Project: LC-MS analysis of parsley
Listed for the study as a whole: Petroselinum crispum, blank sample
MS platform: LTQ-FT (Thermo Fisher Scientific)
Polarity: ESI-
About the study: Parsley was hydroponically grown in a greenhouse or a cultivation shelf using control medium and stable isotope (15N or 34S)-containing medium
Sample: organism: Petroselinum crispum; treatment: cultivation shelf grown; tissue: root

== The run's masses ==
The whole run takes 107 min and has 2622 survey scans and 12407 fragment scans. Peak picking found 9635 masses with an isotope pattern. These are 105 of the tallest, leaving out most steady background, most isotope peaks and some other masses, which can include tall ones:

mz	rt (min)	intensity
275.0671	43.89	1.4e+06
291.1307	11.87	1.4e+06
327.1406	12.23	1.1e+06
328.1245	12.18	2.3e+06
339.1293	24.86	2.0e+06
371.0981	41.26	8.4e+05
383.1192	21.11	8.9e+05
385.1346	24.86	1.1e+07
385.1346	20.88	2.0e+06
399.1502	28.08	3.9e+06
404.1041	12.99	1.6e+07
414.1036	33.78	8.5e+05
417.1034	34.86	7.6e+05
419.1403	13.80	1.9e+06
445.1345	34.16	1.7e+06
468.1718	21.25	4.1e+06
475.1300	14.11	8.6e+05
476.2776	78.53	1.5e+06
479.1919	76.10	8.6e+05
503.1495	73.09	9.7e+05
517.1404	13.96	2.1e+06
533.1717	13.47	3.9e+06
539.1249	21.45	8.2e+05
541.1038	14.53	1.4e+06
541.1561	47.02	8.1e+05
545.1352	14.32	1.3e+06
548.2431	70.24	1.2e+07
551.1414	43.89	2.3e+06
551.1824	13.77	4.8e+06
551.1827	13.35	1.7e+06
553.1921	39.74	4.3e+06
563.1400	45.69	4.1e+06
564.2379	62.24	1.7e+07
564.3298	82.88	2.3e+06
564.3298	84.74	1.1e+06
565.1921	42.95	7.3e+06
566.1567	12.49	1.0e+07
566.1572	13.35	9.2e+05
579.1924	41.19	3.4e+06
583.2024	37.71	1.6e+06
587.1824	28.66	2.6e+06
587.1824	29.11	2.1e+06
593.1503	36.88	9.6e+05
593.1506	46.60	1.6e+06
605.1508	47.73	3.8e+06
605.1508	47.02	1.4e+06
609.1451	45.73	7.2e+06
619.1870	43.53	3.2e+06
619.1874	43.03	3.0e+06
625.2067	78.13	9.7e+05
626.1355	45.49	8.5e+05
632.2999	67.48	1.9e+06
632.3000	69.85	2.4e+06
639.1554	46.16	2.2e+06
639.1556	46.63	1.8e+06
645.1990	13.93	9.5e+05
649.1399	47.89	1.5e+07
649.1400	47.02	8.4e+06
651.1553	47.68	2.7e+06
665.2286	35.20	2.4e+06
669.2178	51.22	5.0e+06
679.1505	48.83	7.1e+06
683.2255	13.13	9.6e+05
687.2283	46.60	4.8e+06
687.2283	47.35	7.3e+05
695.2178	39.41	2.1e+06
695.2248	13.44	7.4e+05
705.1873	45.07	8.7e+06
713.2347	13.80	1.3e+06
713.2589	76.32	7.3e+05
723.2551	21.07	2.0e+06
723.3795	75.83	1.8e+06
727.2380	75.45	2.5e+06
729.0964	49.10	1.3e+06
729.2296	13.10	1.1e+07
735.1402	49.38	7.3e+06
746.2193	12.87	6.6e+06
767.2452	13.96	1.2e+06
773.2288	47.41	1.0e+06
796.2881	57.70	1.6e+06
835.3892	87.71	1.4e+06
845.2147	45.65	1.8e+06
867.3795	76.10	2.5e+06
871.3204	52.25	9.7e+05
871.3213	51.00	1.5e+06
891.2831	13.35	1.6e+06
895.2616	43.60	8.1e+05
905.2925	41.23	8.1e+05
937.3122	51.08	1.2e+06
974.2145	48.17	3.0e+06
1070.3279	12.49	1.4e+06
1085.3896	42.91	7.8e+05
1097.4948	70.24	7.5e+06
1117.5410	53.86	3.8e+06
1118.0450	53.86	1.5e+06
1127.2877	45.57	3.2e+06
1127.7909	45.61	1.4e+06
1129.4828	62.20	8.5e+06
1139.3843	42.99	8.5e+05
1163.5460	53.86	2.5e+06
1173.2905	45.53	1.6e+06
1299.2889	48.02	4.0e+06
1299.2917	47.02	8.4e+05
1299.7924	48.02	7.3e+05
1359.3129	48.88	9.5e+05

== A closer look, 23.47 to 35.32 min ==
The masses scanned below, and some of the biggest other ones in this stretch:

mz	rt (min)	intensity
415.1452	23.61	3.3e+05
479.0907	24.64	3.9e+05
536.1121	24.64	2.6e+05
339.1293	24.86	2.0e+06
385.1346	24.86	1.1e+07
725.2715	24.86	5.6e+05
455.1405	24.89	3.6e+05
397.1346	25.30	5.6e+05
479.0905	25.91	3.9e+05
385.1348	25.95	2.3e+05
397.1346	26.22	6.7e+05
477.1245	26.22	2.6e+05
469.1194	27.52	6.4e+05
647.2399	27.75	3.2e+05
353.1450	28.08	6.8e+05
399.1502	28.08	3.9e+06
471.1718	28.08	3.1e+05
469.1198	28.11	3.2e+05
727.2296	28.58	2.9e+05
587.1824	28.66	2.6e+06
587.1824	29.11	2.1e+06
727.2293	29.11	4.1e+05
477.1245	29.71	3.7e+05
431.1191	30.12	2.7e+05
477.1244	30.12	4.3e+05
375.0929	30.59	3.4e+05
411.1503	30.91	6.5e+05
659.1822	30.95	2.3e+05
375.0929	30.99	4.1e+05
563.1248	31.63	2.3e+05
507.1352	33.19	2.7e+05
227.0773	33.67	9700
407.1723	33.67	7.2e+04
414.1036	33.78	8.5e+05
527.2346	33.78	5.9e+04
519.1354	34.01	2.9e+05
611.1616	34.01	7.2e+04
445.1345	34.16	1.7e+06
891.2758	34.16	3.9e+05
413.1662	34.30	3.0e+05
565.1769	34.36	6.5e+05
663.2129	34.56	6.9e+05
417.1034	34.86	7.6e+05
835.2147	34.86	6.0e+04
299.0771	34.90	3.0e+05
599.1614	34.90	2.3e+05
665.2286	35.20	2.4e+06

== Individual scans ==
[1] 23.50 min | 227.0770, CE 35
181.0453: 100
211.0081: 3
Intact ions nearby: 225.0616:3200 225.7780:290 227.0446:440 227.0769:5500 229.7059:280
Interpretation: Composition C7H15O8-; not identified further. This ion alone may not settle the call. Some main peaks are unassigned, so the spectrum may be mixed.

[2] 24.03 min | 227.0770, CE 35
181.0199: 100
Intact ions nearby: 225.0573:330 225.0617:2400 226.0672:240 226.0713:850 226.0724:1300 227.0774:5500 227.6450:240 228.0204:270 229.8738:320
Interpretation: Composition C7H15O8-; not identified further. This ion alone may not settle the call. Some main peaks are unassigned, so the spectrum may be mixed.

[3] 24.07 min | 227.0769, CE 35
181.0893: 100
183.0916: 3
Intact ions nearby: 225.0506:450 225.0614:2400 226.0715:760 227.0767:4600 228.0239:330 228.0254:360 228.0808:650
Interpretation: Tentative composition C7H15O8-. This ion alone may not settle the call. Some main peaks are unassigned, so the spectrum may be mixed.

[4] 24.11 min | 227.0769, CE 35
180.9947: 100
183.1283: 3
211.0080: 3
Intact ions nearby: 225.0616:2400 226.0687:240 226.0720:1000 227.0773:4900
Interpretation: Tentative composition C7H15O8-. This ion alone may not settle the call. Some main peaks are unassigned, so the spectrum may be mixed.

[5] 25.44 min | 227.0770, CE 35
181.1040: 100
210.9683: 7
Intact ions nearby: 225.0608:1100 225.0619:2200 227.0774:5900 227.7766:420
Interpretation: Composition C7H15O8-; not identified further. This ion alone may not settle the call. Some main peaks are unassigned, so the spectrum may be mixed.

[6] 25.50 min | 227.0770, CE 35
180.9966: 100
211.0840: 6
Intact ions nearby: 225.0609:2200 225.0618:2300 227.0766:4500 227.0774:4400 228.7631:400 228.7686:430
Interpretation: Composition C7H15O8-; not identified further. This ion alone may not settle the call. Some main peaks are unassigned, so the spectrum may be mixed.

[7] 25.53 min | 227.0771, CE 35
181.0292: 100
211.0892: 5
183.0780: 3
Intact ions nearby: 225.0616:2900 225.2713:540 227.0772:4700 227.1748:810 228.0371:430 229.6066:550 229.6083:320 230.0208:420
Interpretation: Composition C7H15O8-; not identified further. This ion alone may not settle the call. Some main peaks are unassigned, so the spectrum may be mixed.

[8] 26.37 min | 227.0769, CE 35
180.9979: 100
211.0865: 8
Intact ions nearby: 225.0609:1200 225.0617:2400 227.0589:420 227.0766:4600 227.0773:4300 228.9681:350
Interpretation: Composition C7H15O8-; not identified further. This scan alone may not settle the call. Some main peaks are unassigned, so the spectrum may be mixed. The spectrum may be mixed.

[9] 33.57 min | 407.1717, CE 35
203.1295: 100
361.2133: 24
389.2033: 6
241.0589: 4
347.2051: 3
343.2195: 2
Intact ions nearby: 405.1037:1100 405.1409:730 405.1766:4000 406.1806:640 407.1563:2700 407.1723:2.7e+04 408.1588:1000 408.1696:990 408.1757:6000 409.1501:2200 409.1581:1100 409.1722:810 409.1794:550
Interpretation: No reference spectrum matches. Formula: undetermined.

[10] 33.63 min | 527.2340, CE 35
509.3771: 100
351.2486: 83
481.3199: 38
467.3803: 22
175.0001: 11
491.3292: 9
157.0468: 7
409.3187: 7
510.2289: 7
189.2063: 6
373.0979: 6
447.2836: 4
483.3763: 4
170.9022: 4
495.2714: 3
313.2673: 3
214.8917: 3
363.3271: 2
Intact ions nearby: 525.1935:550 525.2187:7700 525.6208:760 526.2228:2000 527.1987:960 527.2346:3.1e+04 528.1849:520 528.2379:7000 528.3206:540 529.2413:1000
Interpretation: Tentative composition C22H39O14-. This scan alone may not settle the call. Some main peaks are unassigned, so the spectrum may be mixed.

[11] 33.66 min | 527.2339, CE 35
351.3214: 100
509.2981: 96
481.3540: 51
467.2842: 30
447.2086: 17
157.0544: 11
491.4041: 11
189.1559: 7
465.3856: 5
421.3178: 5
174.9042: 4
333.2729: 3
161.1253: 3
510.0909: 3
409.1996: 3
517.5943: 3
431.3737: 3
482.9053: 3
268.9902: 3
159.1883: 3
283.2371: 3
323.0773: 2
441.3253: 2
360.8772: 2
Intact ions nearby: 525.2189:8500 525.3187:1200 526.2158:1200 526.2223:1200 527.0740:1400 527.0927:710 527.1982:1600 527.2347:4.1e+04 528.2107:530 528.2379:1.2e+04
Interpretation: Tentative composition C22H39O14-. This scan alone may not settle the call. Some main peaks are unassigned, so the spectrum may be mixed.

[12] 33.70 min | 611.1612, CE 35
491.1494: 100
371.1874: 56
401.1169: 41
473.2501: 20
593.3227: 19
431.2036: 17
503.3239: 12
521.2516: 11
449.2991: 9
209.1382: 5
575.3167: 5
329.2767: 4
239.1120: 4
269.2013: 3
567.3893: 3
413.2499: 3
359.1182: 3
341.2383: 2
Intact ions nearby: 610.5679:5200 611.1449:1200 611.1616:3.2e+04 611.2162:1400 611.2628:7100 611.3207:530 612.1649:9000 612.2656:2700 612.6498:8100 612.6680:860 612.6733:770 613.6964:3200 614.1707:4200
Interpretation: Tentative composition C27H31O16-. This scan alone may not settle the call. Some main peaks are unassigned, so the spectrum may be mixed.

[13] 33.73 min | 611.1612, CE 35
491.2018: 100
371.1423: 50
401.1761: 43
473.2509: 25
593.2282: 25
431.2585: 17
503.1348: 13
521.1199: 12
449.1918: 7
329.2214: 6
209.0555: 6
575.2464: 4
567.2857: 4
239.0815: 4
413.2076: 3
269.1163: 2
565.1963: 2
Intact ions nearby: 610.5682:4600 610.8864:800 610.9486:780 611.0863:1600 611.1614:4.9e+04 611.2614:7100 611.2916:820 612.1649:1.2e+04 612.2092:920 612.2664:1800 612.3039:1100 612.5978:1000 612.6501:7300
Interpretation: Tentative composition C27H31O16-. This scan alone may not settle the call. Some main peaks are unassigned, so the spectrum may be mixed.

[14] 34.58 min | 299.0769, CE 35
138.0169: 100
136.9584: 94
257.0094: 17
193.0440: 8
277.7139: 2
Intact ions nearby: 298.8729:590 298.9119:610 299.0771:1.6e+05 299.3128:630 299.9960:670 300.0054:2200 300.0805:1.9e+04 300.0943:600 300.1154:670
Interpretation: Tentative composition C13H15O8-. May be an in-source fragment. Some main peaks are unassigned, so the spectrum may be mixed.

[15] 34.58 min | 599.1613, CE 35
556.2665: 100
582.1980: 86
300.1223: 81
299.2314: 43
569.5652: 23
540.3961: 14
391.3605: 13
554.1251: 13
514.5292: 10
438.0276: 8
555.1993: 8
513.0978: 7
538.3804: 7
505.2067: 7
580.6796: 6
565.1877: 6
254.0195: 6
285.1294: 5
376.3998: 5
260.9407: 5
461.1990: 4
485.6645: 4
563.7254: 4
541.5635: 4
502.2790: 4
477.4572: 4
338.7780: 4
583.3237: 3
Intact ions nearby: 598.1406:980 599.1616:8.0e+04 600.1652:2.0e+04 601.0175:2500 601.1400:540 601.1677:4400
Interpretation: Tentative composition C26H31O16-. Some main peaks are unassigned, so the spectrum may be mixed.

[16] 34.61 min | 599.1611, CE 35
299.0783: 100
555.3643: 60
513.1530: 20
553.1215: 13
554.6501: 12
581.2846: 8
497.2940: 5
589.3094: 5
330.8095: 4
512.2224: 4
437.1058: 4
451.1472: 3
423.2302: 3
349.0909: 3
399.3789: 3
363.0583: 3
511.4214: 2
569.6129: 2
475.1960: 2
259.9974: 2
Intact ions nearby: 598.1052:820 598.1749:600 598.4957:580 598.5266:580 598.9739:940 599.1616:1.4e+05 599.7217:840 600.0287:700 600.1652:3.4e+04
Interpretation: Tentative composition C26H31O16-. Estimated probability 0.72.
Peaks: 299.0783: C13H15O8-; 553.1215: C24H25O15- (C2H6O lost)

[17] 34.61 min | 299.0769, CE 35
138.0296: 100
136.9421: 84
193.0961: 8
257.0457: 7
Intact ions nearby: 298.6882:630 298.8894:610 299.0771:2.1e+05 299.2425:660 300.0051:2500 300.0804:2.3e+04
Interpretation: Tentative composition C13H15O8-. May be an in-source fragment. Some main peaks are unassigned, so the spectrum may be mixed.

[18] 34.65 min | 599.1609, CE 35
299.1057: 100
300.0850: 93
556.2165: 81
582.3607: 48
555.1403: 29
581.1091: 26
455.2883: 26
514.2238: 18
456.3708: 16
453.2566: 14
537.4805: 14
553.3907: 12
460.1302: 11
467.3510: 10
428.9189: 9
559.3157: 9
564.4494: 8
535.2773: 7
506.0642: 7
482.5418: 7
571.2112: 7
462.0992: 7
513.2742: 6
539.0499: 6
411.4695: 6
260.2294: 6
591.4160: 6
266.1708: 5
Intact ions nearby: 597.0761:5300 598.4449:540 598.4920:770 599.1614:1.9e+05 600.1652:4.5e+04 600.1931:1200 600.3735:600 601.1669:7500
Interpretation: Tentative composition C26H31O16-. This scan alone may not settle the call. Some main peaks are unassigned, so the spectrum may be mixed.

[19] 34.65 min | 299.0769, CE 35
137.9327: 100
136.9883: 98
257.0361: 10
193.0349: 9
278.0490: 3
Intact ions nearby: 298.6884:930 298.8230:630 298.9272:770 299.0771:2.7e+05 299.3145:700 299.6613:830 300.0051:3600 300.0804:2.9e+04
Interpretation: Tentative composition C13H15O8-. May be an in-source fragment. Some main peaks are unassigned, so the spectrum may be mixed.

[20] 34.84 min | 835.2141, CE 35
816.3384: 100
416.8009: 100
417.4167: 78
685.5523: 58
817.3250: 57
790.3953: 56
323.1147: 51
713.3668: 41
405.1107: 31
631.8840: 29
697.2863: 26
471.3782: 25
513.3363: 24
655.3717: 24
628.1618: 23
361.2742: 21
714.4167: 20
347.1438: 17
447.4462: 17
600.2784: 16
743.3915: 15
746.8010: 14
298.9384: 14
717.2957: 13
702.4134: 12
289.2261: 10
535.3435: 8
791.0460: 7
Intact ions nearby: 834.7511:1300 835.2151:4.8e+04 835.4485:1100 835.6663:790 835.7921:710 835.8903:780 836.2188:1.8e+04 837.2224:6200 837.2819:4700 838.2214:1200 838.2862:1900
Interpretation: Tentative composition C34H43O24-. Some main peaks are unassigned, so the spectrum may be mixed.

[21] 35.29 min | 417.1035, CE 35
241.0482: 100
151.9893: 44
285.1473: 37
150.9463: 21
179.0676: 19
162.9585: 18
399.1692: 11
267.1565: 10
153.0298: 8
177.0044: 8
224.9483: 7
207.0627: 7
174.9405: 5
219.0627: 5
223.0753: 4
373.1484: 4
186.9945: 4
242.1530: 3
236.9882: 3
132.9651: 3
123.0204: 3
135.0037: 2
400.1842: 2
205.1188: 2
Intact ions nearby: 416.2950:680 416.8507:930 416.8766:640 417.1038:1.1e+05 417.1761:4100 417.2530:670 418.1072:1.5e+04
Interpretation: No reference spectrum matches. Tentative formulas, best first: C13H27N2O7P2S- 0.17.

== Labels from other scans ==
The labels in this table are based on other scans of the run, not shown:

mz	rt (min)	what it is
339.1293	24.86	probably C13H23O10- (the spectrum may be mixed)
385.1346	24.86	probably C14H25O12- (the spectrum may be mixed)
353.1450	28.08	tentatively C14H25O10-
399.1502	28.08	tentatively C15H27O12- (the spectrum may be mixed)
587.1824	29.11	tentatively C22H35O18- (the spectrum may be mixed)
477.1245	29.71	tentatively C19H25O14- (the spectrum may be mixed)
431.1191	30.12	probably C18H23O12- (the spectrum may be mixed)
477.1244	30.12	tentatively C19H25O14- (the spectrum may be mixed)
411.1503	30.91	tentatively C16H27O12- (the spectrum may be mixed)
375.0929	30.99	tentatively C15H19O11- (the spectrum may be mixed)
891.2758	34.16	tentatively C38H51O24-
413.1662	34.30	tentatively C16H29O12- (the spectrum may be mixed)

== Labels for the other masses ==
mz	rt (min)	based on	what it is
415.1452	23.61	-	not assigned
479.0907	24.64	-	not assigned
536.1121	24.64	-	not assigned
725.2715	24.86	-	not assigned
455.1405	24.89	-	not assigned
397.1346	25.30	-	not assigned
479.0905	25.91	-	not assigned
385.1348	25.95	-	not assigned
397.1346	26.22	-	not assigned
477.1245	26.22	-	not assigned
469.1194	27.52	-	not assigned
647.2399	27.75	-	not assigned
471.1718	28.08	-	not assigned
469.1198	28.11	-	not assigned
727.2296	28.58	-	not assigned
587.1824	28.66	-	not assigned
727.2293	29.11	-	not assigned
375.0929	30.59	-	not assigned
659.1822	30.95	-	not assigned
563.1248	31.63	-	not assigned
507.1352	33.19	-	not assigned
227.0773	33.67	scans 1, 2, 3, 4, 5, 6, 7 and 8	probably C7H15O8- (the spectrum may be mixed)
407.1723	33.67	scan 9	not assigned
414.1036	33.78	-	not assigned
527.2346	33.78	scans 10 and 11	tentatively C22H39O14- (the spectrum may be mixed)
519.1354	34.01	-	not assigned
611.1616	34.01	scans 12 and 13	tentatively C27H31O16- (the spectrum may be mixed)
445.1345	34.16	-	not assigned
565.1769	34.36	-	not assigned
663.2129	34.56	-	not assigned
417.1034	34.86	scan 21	not assigned
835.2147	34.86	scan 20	tentatively C34H43O24- (the spectrum may be mixed)
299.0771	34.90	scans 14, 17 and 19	tentatively C13H15O8- (the spectrum may be mixed)
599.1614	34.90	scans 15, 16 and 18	tentatively C26H31O16- (the spectrum may be mixed)
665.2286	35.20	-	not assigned